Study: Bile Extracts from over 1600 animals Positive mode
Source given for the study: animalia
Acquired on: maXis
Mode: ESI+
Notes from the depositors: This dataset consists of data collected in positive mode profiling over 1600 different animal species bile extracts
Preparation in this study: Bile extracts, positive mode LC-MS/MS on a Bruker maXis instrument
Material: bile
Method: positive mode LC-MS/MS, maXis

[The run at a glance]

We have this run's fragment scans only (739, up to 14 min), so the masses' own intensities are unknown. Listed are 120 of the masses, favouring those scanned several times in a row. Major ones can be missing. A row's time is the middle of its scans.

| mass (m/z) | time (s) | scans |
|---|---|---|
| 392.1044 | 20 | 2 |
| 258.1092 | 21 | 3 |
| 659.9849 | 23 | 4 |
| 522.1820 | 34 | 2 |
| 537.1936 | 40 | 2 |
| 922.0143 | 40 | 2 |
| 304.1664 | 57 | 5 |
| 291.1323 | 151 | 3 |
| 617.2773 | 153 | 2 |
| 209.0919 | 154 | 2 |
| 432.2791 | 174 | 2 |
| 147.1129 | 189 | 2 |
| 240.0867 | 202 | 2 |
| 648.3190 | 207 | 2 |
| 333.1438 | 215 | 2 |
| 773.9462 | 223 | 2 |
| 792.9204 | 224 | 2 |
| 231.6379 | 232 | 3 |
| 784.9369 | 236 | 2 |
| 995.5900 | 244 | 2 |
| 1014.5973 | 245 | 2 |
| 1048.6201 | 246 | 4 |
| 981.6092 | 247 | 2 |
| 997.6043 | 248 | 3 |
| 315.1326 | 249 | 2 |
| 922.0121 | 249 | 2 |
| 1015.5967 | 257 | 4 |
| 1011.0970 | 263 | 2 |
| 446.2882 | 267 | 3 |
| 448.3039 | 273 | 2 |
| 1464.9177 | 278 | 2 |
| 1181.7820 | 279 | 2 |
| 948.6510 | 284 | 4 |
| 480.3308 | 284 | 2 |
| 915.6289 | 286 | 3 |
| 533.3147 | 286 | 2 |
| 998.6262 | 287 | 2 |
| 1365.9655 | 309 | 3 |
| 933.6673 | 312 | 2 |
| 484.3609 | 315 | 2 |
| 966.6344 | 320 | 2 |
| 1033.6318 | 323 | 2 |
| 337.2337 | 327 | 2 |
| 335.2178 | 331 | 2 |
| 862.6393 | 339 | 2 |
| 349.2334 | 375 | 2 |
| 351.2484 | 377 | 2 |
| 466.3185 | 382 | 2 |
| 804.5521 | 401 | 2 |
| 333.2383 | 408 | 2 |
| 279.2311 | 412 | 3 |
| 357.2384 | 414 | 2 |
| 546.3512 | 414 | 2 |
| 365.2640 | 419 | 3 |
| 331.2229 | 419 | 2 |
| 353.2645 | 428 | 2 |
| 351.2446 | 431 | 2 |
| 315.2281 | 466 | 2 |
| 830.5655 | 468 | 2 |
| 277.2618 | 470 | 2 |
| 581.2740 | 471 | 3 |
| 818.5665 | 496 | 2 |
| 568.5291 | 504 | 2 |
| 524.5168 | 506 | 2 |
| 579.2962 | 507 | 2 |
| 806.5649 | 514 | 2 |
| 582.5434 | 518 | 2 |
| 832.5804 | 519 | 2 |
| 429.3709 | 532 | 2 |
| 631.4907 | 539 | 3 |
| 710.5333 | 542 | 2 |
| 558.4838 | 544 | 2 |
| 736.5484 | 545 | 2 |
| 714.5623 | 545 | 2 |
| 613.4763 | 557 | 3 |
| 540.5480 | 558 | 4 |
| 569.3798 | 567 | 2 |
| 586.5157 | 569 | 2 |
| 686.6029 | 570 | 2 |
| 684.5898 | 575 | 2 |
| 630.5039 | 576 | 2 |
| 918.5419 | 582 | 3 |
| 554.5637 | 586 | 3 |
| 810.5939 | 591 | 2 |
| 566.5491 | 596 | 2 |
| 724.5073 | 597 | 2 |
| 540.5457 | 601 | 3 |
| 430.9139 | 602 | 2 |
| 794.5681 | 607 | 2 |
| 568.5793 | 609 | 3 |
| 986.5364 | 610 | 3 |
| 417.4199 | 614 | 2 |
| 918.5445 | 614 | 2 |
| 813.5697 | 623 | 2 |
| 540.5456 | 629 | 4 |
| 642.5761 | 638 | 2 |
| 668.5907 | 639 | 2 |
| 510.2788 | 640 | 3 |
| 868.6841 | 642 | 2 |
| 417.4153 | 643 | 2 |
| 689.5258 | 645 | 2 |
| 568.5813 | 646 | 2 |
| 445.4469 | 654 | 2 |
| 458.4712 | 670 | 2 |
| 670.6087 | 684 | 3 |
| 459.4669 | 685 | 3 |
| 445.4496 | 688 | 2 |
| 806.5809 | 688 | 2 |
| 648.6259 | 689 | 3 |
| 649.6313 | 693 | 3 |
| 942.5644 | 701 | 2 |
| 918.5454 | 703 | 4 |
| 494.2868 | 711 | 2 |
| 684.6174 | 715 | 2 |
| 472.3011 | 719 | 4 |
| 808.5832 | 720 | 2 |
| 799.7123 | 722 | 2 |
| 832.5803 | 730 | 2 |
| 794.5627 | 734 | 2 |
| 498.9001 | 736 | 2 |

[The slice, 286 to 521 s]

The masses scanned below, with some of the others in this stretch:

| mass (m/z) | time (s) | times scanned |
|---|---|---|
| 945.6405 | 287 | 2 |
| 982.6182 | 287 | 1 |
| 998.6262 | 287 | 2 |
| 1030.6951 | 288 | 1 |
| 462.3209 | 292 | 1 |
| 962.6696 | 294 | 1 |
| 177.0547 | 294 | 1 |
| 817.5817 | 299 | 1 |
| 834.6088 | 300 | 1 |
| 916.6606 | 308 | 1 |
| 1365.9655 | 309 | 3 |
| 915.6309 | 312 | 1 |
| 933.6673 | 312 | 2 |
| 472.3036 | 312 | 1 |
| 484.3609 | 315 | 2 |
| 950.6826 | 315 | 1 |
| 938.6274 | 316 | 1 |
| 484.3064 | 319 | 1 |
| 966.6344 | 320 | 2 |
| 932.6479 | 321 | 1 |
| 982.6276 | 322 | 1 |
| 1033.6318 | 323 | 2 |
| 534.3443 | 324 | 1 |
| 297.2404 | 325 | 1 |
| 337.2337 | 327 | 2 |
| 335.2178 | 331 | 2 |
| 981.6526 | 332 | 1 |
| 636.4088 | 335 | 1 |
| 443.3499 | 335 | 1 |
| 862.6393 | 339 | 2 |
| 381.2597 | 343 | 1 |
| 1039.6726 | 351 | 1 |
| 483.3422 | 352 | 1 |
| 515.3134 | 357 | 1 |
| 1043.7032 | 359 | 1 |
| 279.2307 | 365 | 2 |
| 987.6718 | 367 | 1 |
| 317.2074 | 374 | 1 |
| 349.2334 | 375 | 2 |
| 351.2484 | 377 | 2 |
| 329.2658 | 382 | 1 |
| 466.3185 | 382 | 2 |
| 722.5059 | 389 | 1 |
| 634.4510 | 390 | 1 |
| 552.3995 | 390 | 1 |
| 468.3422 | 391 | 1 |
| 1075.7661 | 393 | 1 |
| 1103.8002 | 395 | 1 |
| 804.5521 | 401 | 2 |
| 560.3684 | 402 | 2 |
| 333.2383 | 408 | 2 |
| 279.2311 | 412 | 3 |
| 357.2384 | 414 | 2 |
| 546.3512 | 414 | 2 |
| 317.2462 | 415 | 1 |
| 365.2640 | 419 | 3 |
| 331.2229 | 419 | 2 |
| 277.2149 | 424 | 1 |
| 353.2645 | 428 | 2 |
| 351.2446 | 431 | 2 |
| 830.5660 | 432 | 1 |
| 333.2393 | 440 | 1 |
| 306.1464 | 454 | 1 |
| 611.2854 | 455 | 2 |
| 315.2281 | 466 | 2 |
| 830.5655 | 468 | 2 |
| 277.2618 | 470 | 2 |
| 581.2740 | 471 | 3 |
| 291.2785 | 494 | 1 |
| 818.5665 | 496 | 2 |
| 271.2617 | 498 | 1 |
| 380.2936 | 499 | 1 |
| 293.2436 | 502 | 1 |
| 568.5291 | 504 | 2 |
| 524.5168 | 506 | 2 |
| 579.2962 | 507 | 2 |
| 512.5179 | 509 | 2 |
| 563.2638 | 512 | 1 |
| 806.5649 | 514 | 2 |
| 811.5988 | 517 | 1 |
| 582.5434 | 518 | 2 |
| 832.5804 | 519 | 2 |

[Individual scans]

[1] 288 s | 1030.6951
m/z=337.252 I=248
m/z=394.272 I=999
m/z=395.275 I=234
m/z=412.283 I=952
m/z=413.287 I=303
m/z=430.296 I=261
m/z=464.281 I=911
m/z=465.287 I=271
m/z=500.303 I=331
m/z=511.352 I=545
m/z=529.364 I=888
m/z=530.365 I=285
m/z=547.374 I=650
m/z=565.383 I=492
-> Tentative composition C56H96N5O12+. Another ion of the same compound would help confirm this. Estimated probability 0.72.
Peak formulas, by exact mass: 337.252 C24H33O+

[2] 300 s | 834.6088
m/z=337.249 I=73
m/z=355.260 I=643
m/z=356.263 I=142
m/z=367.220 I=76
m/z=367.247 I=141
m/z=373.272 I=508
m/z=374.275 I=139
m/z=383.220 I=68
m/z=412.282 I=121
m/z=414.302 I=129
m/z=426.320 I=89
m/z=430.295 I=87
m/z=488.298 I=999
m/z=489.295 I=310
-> Tentative composition C48H84NO10+. Another ion of the same compound would help confirm this. Estimated probability 0.90.
Peak formulas, by exact mass: 355.260 C24H35O2+; 367.247 C21H35O5+; 373.272 C24H37O3+; 383.220 C24H31O4+; 412.282 C26H38NO3+; 414.302 C26H40NO3+; 426.320 C24H44NO5+; 430.295 C26H40NO4+; 488.298 C28H42NO6+

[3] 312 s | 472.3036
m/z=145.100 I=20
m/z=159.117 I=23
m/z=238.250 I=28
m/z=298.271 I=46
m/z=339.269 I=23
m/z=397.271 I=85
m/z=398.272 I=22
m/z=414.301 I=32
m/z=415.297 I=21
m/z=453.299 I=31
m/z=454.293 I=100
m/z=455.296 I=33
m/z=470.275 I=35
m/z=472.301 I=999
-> [M+Na]+ of C26H43NO5; a weak lead is glycodeoxycholic acid, CC(CCC(=O)NCC(=O)O)C1CCC2C3CCC4CC(O)CCC4(C)C3CC(O)C12C or something close to it. Estimated probability 0.58. Class: Steroids and steroid derivatives.
Peak formulas, by exact mass: 145.100 C11H13+; 159.117 C12H15+; 298.271 C18H36NO2+ (C8H7NaO3 lost); 339.269 C24H35O+; 397.271 C24H38NaO3+ (C2H5NO2 lost); 454.293 C26H41NNaO4+ (H2O lost); 472.301 C26H43NNaO5+ (precursor)
Ranked candidates for C26H43NO5 [M+Na]+: 28% glycodeoxycholic acid, CC(CCC(=O)NCC(=O)O)C1CCC2C3CCC4CC(O)CCC4(C)C3CC(O)C12C; 72% none of these

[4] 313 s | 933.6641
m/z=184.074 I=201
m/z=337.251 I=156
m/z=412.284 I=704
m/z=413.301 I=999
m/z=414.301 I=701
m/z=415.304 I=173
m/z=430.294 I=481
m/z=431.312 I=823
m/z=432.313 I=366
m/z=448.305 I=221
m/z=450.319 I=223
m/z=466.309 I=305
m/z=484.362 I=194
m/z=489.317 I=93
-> The ion is C54H93O12+. Estimated probability 0.99.
Peak formulas, by exact mass: 337.251 C24H33O+; 431.312 C27H43O4+

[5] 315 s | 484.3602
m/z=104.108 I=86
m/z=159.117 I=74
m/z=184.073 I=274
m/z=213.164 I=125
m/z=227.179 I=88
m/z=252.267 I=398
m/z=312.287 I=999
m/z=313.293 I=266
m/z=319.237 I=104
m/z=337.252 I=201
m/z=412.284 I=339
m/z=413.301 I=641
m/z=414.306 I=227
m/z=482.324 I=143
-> Tentative composition C27H50NO6+. This scan alone may not settle the call. Estimated probability 0.87.
Peak formulas, by exact mass: 159.117 C12H15+; 213.164 C16H21+; 227.179 C17H23+; 252.267 C17H34N+; 312.287 C19H38NO2+ (C8H12O4 lost); 337.252 C24H33O+

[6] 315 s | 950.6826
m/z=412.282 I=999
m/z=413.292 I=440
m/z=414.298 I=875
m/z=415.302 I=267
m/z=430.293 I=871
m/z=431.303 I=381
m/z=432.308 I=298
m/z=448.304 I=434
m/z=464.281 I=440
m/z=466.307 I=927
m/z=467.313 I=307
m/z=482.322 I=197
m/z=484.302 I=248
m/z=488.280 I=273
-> Tentative composition C54H96NO12+. Another ion of the same compound would help confirm this. Estimated probability 0.68.
Peak formulas, by exact mass: 412.282 C26H38NO3+; 414.298 C26H40NO3+; 430.293 C26H40NO4+; 432.308 C26H42NO4+; 448.304 C26H42NO5+; 488.280 C31H38NO4+

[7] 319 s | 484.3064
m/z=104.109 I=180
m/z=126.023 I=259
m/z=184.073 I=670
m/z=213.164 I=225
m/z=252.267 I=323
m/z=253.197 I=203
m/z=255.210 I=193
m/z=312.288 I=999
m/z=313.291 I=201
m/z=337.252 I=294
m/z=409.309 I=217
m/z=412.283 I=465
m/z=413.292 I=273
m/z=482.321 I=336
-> No annotation.

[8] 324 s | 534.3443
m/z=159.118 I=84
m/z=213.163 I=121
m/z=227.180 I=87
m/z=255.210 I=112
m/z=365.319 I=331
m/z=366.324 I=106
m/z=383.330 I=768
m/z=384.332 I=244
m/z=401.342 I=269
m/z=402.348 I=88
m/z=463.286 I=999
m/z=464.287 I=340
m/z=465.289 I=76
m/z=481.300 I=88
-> Tentative composition C27H52NO7S+.

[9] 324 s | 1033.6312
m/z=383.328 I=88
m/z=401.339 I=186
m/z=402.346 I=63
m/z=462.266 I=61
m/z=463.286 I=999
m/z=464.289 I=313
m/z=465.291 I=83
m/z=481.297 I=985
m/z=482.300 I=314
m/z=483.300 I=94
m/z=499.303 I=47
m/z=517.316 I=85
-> Tentative composition C54H97O14S2+. Estimated probability 0.83.
Peak formulas, by exact mass: 383.328 C27H43O+; 401.339 C27H45O2+

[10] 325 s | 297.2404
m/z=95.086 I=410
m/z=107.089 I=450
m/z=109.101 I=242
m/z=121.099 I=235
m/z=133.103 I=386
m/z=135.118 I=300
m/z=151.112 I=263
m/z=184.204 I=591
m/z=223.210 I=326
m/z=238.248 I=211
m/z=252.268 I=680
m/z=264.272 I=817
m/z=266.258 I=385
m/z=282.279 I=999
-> Tentative composition C18H33O3+. Much of the strong signal is not assigned to this ion.

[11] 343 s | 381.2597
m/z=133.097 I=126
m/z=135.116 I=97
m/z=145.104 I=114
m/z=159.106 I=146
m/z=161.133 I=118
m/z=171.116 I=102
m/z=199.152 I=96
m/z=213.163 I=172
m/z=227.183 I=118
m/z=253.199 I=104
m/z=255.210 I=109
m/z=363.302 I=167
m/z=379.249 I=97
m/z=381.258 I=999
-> Tentative composition C20H38NaO5+. Another ion of the same compound would help confirm this.

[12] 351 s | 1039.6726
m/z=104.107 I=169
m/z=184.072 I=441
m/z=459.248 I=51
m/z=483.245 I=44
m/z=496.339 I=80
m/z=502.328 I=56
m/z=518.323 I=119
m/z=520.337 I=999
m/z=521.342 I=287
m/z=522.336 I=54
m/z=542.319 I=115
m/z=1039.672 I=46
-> Tentative composition C52H101N2O14P2+. Much of the strong signal is not assigned to this ion.

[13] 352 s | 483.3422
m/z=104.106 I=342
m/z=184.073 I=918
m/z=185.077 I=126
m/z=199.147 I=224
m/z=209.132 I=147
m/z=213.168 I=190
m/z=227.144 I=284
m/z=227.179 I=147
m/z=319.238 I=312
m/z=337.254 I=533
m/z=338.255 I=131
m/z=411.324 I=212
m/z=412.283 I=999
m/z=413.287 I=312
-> By mass alone: 104.106 C5H14NO+. Often a marker: 104.106 (choline); isomers are possible.

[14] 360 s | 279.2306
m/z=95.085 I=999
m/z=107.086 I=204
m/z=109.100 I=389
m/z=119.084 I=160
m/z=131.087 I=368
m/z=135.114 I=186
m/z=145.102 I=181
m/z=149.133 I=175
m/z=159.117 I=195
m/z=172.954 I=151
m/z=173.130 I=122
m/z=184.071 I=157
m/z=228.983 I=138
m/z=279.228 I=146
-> The ion is C18H31O2+. This scan alone may not settle the call. Estimated probability 0.97.
Peak formulas, by exact mass: 95.085 C7H11+ (C11H20O2 lost); 107.086 C8H11+ (C10H20O2 lost); 109.100 C8H13+ (C10H18O2 lost); 145.102 C11H13+; 149.133 C11H17+ (C7H14O2 lost)

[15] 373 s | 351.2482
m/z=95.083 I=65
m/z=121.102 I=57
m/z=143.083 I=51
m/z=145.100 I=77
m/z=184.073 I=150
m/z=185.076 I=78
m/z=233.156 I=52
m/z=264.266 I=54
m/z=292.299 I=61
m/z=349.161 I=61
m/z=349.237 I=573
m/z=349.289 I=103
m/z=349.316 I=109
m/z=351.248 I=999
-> By mass alone: 121.102 C9H13+.

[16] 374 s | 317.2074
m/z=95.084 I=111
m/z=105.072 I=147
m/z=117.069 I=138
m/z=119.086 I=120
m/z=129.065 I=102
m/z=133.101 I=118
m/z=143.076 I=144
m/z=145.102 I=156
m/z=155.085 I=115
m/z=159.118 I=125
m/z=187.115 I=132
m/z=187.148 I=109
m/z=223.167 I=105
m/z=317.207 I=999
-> Tentative composition C18H30NaO3+.

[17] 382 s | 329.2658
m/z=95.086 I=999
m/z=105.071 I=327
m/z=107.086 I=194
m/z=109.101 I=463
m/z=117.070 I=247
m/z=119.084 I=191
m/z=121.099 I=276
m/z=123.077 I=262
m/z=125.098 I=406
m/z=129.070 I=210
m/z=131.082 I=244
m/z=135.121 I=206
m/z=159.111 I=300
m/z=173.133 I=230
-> Tentative composition C19H37O4+.

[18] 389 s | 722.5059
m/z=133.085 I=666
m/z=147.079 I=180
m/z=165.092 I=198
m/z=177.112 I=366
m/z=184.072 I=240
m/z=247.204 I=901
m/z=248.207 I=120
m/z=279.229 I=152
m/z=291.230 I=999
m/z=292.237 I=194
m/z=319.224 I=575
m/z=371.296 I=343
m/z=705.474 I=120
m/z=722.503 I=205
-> [M+NH4]+ of C37H68O12; a weak lead is CCCCCCCCCc1ccc(OCCOCCOCCOCCOCCOCCOCCOCCOCCOCCOCCO)cc1 or something close to it. Estimated probability 0.51.
Peak formulas, by exact mass: 133.085 C6H13O3+; 147.079 C10H11O+; 177.112 C8H17O4+; 247.204 C17H27O+; 279.229 C18H31O2+; 291.230 C19H31O2+; 319.224 C20H31O3+; 371.296 C25H39O2+; 705.474 C37H69O12+ (NH3 lost); 722.503 C37H72NO12+ (precursor)
Ranked candidates for C37H68O12 [M+NH4]+: 26% CCCCCCCCCc1ccc(OCCOCCOCCOCCOCCOCCOCCOCCOCCOCCOCCO)cc1; 14% CCCCCCC(C)(C)c1ccc(OCCOCCOCCOCCOCCOCCOCCOCCOCCOCCOCCO)cc1; 3% CCC(C)CCC(CC)c1ccc(OCCOCCOCCOCCOCCOCCOCCOCCOCCOCCOCCO)cc1; 57% none of these

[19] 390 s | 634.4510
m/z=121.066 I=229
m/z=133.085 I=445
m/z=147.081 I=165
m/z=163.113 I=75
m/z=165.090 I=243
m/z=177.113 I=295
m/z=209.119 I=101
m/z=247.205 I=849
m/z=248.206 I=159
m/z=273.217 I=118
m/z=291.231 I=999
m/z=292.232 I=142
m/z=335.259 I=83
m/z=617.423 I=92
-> [M+NH4]+ of C33H60O10; best candidate, uncertain: Nonoxynol-9, CCCCCCCCCc1ccc(OCCOCCOCCOCCOCCOCCOCCOCCOCCO)cc1. Estimated probability 0.53. Class: Phenol ethers.
Peak formulas, by exact mass: 133.085 C6H13O3+; 147.081 C10H11O+; 165.090 C10H13O2+; 177.113 C8H17O4+; 247.205 C17H27O+; 291.231 C19H31O2+; 335.259 C21H35O3+; 617.423 C33H61O10+ (NH3 lost)
Ranked candidates for C33H60O10 [M+NH4]+: 53% Nonoxynol-9, CCCCCCCCCc1ccc(OCCOCCOCCOCCOCCOCCOCCOCCOCCO)cc1; 7% CCC(C)CCC(CC)c1ccc(OCCOCCOCCOCCOCCOCCOCCOCCOCCO)cc1; 6% CCC(C)CC(C)(CC)c1ccc(OCCOCCOCCOCCOCCOCCOCCOCCOCCO)cc1; 5% CCCCCCC(C)(C)c1ccc(OCCOCCOCCOCCOCCOCCOCCOCCOCCO)cc1; 29% none of these

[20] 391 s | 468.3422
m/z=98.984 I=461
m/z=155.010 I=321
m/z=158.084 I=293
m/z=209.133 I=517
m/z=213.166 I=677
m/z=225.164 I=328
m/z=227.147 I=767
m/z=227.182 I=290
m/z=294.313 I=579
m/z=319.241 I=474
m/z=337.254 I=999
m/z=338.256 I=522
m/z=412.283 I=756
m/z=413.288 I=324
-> Tentative composition C23H51NO6P+. This scan alone may not settle the call. Estimated probability 0.77.
Peak formulas, by exact mass: 98.984 H4O4P+; 155.010 C3H8O5P+; 209.133 C16H17+; 225.164 C17H21+; 294.313 C20H40N+; 319.241 C17H36O3P+ (C6H15NO3 lost); 412.283 C19H43NO6P+ (C4H8 lost)

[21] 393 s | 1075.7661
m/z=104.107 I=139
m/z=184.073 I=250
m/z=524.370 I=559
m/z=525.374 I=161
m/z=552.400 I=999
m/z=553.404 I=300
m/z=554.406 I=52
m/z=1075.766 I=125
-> The ion is C54H113N2O14P2+. Another ion of the same compound would help confirm this. Much of the strong signal is not assigned to this ion.

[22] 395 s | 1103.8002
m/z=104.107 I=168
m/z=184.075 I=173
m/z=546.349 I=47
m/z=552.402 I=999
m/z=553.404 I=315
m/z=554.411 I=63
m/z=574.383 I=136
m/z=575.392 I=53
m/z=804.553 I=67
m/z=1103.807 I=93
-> Tentative composition C56H117N2O14P2+. Much of the strong signal is not assigned to this ion.

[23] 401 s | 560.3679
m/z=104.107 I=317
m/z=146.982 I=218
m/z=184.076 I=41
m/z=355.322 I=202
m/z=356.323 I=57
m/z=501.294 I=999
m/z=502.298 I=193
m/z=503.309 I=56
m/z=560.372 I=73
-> A weak lead: LPC 19:0, C27H56NO7P, [M+Na]+. Estimated probability 0.55.
Peak formulas, by exact mass: 104.107 C5H14NO+; 146.982 C2H5NaO4P+; 184.076 C12H10NO+; 355.322 C22H43O3+; 501.294 C24H47NaO7P+ (C3H9N lost); 503.309 C24H49NaO7P+ (C3H7N lost); 560.372 C27H56NNaO7P+ (precursor)

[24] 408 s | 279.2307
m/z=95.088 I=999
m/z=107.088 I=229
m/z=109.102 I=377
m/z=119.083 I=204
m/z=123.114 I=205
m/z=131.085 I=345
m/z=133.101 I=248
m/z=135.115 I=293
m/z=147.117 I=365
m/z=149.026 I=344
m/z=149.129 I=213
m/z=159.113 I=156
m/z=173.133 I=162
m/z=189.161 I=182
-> The ion is C18H31O2+. This scan alone may not settle the call. Much of the strong signal is not assigned to this ion.

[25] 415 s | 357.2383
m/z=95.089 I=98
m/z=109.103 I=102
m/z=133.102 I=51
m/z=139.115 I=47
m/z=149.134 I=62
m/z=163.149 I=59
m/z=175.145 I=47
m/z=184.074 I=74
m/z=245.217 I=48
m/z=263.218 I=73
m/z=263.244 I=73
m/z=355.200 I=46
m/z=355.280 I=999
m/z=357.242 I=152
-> Tentative composition C23H33O3+. This scan alone may not settle the call. Much of the strong signal is not assigned to this ion.

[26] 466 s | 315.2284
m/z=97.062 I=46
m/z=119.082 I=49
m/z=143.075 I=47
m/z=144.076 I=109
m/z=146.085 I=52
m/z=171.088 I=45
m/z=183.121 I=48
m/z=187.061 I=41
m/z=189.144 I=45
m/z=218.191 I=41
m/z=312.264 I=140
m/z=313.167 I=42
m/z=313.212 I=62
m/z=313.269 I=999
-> The ion is C19H32NaO2+. Another ion of the same compound would help confirm this. Much of the strong signal is not assigned to this ion.

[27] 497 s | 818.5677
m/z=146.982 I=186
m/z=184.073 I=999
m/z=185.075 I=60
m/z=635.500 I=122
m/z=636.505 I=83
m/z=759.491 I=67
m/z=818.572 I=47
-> The ion is C45H82NNaO8P+. This scan alone may not settle the call. Estimated probability 0.91.
Peak formulas, by exact mass: 146.982 C2H5NaO4P+; 636.505 C36H72NNaO4P+ (C9H10O4 lost); 759.491 C42H73NaO8P+ (C3H9N lost); 818.572 C45H82NNaO8P+ (precursor)

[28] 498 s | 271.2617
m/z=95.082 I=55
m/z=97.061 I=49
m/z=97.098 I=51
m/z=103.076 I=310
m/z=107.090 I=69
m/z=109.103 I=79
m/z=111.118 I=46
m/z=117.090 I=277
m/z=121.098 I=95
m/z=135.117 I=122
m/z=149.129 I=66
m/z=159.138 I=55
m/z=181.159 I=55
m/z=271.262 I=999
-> [M+H]+ of C17H34O2; probably Methyl hexadecanoate, CCCCCCCCCCCCCCCC(=O)OC or a near isomer.

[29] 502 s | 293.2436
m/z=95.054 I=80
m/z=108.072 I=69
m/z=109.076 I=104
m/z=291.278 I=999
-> Comes out with scan 28, and the two masses fit one molecule, C17H34O2, as [M+H]+ there and [M+Na]+ here. The ion is then C17H34NaO2+.

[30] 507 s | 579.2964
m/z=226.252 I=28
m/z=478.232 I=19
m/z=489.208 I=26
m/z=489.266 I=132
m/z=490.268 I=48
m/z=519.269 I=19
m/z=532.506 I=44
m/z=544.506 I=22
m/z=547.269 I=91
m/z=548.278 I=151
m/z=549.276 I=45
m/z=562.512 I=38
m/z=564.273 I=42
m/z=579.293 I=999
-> Tentative composition C32H44NaO8+. This scan alone may not settle the call.

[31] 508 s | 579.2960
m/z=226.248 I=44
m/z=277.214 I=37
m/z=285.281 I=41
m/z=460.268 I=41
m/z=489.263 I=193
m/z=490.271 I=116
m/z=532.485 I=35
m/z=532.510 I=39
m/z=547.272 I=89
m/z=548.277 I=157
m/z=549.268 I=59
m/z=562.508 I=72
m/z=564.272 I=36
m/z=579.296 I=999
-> Tentative composition C32H44NaO8+. This scan alone may not settle the call.

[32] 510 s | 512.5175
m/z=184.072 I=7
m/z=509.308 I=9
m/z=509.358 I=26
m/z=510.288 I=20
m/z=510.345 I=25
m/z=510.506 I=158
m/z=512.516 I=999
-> Formula candidates: C36H66N+ 0.19.

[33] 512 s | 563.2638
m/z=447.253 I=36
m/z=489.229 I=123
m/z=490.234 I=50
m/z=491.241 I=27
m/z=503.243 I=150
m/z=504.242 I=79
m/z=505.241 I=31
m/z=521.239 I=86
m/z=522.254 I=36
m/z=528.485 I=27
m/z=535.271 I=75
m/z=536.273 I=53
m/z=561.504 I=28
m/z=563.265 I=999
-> Mass differences fit CO to 535.271, C2H4O2 to 503.243.

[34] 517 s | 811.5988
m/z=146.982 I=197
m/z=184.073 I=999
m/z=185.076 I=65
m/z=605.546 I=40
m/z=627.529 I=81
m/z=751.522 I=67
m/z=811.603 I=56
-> A weak lead: PC 38:4, C46H84NO8P, [M+H]+. What was isolated is the M+1 isotope of that ion. Estimated probability 0.65.

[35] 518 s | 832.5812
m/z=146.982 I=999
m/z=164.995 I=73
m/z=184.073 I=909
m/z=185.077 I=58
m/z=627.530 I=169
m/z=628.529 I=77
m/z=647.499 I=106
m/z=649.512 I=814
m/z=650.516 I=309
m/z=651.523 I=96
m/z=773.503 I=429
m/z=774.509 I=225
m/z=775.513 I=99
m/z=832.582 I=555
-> Tentative composition C46H84NNaO8P+. Estimated probability 0.61.
Peak formulas, by exact mass: 146.982 C2H5NaO4P+; 773.503 C43H75NaO8P+ (C3H9N lost); 774.509 C42H74NNaO8P+ (C4H10 lost); 832.582 C46H84NNaO8P+ (precursor)

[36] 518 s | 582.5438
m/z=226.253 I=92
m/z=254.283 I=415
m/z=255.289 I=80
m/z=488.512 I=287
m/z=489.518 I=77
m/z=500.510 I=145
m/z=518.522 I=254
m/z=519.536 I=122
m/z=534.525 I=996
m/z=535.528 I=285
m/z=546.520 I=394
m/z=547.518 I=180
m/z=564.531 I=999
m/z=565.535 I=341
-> Ion C36H72NO4+, likely [M+H]+ of C36H71NO4; structure open. This scan alone may not settle the call. Estimated probability 0.92.
Peak formulas, by exact mass: 226.253 C15H32N+; 254.283 C17H36N+; 534.525 C35H68NO2+ (CH4O2 lost); 546.520 C36H68NO2+ (2 H2O lost); 564.531 C36H70NO3+ (H2O lost)

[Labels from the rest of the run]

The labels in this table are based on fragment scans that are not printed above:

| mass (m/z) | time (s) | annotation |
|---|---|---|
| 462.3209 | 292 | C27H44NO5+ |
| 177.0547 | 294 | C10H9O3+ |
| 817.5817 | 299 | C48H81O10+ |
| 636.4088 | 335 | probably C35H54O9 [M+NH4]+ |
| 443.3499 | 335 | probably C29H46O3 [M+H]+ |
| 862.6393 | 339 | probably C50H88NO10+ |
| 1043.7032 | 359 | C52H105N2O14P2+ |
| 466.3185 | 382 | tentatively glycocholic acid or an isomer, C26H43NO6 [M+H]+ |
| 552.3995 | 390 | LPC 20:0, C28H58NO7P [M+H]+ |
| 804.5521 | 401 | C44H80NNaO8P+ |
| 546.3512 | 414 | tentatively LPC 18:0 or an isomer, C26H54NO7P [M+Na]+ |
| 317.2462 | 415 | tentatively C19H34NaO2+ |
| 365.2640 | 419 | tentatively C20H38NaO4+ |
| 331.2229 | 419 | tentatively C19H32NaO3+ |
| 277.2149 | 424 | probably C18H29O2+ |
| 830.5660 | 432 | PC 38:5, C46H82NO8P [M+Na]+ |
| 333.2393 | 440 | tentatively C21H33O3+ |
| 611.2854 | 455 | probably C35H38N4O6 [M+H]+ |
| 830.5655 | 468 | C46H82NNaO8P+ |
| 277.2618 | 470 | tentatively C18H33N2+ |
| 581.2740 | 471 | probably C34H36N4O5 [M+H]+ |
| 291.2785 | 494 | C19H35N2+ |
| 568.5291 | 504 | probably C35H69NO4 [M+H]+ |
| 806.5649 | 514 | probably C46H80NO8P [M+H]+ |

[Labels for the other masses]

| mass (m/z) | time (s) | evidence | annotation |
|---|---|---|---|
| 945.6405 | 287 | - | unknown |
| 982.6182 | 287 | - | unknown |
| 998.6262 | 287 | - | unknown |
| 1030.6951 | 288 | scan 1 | tentatively C56H96N5O12+ |
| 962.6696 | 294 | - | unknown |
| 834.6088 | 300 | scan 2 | tentatively C48H84NO10+ |
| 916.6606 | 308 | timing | probably [2M+NH4]+ of the molecule that gives 472.3036 (tentatively glycodeoxycholic acid or an isomer) |
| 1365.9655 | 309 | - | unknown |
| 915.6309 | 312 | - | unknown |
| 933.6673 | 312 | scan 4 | C54H93O12+ |
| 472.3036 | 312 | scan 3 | tentatively glycodeoxycholic acid or an isomer, C26H43NO5 [M+Na]+ |
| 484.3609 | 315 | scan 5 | tentatively C27H50NO6+ |
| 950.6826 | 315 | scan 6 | tentatively C54H96NO12+ |
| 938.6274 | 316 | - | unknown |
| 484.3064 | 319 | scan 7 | unknown |
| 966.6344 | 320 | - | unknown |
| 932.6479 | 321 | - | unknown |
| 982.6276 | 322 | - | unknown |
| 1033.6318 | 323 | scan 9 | tentatively C54H97O14S2+ |
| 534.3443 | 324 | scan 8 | tentatively C27H52NO7S+ |
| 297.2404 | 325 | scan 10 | tentatively C18H33O3+ (the spectrum may be mixed) |
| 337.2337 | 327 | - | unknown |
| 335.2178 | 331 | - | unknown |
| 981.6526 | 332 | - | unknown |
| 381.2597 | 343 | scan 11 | tentatively C20H38NaO5+ |
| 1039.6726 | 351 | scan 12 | tentatively C52H101N2O14P2+ (the spectrum may be mixed) |
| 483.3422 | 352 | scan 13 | unknown |
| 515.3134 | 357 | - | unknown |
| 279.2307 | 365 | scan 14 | probably C18H31O2+ |
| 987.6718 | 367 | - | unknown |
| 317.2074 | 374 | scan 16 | tentatively C18H30NaO3+ |
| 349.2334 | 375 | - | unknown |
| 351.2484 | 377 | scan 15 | unknown |
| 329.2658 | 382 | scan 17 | tentatively C19H37O4+ |
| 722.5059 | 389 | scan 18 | tentatively CCCCCCCCCc1ccc(OCCOCCOCCOCCOCCOCCOCCOCCOCCOCCOCCO)cc1 or an isomer, C37H68O12 [M+NH4]+, usually a lab contaminant |
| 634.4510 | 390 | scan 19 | tentatively Nonoxynol-9, C33H60O10 [M+NH4]+, usually a lab contaminant |
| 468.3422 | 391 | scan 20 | tentatively C23H51NO6P+ |
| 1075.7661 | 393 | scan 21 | probably C54H113N2O14P2+ (the spectrum may be mixed) |
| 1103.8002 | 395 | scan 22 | tentatively C56H117N2O14P2+ (the spectrum may be mixed) |
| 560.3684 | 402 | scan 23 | tentatively LPC 19:0, C27H56NO7P [M+Na]+ |
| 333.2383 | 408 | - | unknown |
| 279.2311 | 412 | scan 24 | probably C18H31O2+ (the spectrum may be mixed) |
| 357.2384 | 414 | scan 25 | tentatively C23H33O3+ (the spectrum may be mixed) |
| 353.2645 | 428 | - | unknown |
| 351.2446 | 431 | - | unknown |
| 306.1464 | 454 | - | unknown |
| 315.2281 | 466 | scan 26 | probably C19H32NaO2+ (the spectrum may be mixed) |
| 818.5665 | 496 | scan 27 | probably C45H82NNaO8P+ |
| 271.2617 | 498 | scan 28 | likely Methyl hexadecanoate or an isomer, C17H34O2 [M+H]+ |
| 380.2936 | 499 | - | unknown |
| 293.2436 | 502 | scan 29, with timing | probably [M+Na]+ of the molecule that gives 271.2617 (likely Methyl hexadecanoate or an isomer) |
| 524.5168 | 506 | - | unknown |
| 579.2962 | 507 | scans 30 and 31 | tentatively C32H44NaO8+ |
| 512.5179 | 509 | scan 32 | unknown |
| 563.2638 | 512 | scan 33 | unknown |
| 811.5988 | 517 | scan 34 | perhaps an isotope peak of C46H85NO8P+ |
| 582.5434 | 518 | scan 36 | probably C36H71NO4 [M+H]+ |
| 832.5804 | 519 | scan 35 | tentatively C46H84NNaO8P+ |

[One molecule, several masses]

- At 312 s, 2 masses probably come from one molecule, tentatively glycodeoxycholic acid or an isomer (C26H43NO5): 472.3036 [M+Na]+ and 916.6606 [2M+NH4]+.
- At 498 s, 2 masses probably come from one molecule, likely Methyl hexadecanoate or an isomer (C17H34O2): 271.2617 [M+H]+ and 293.2436 [M+Na]+.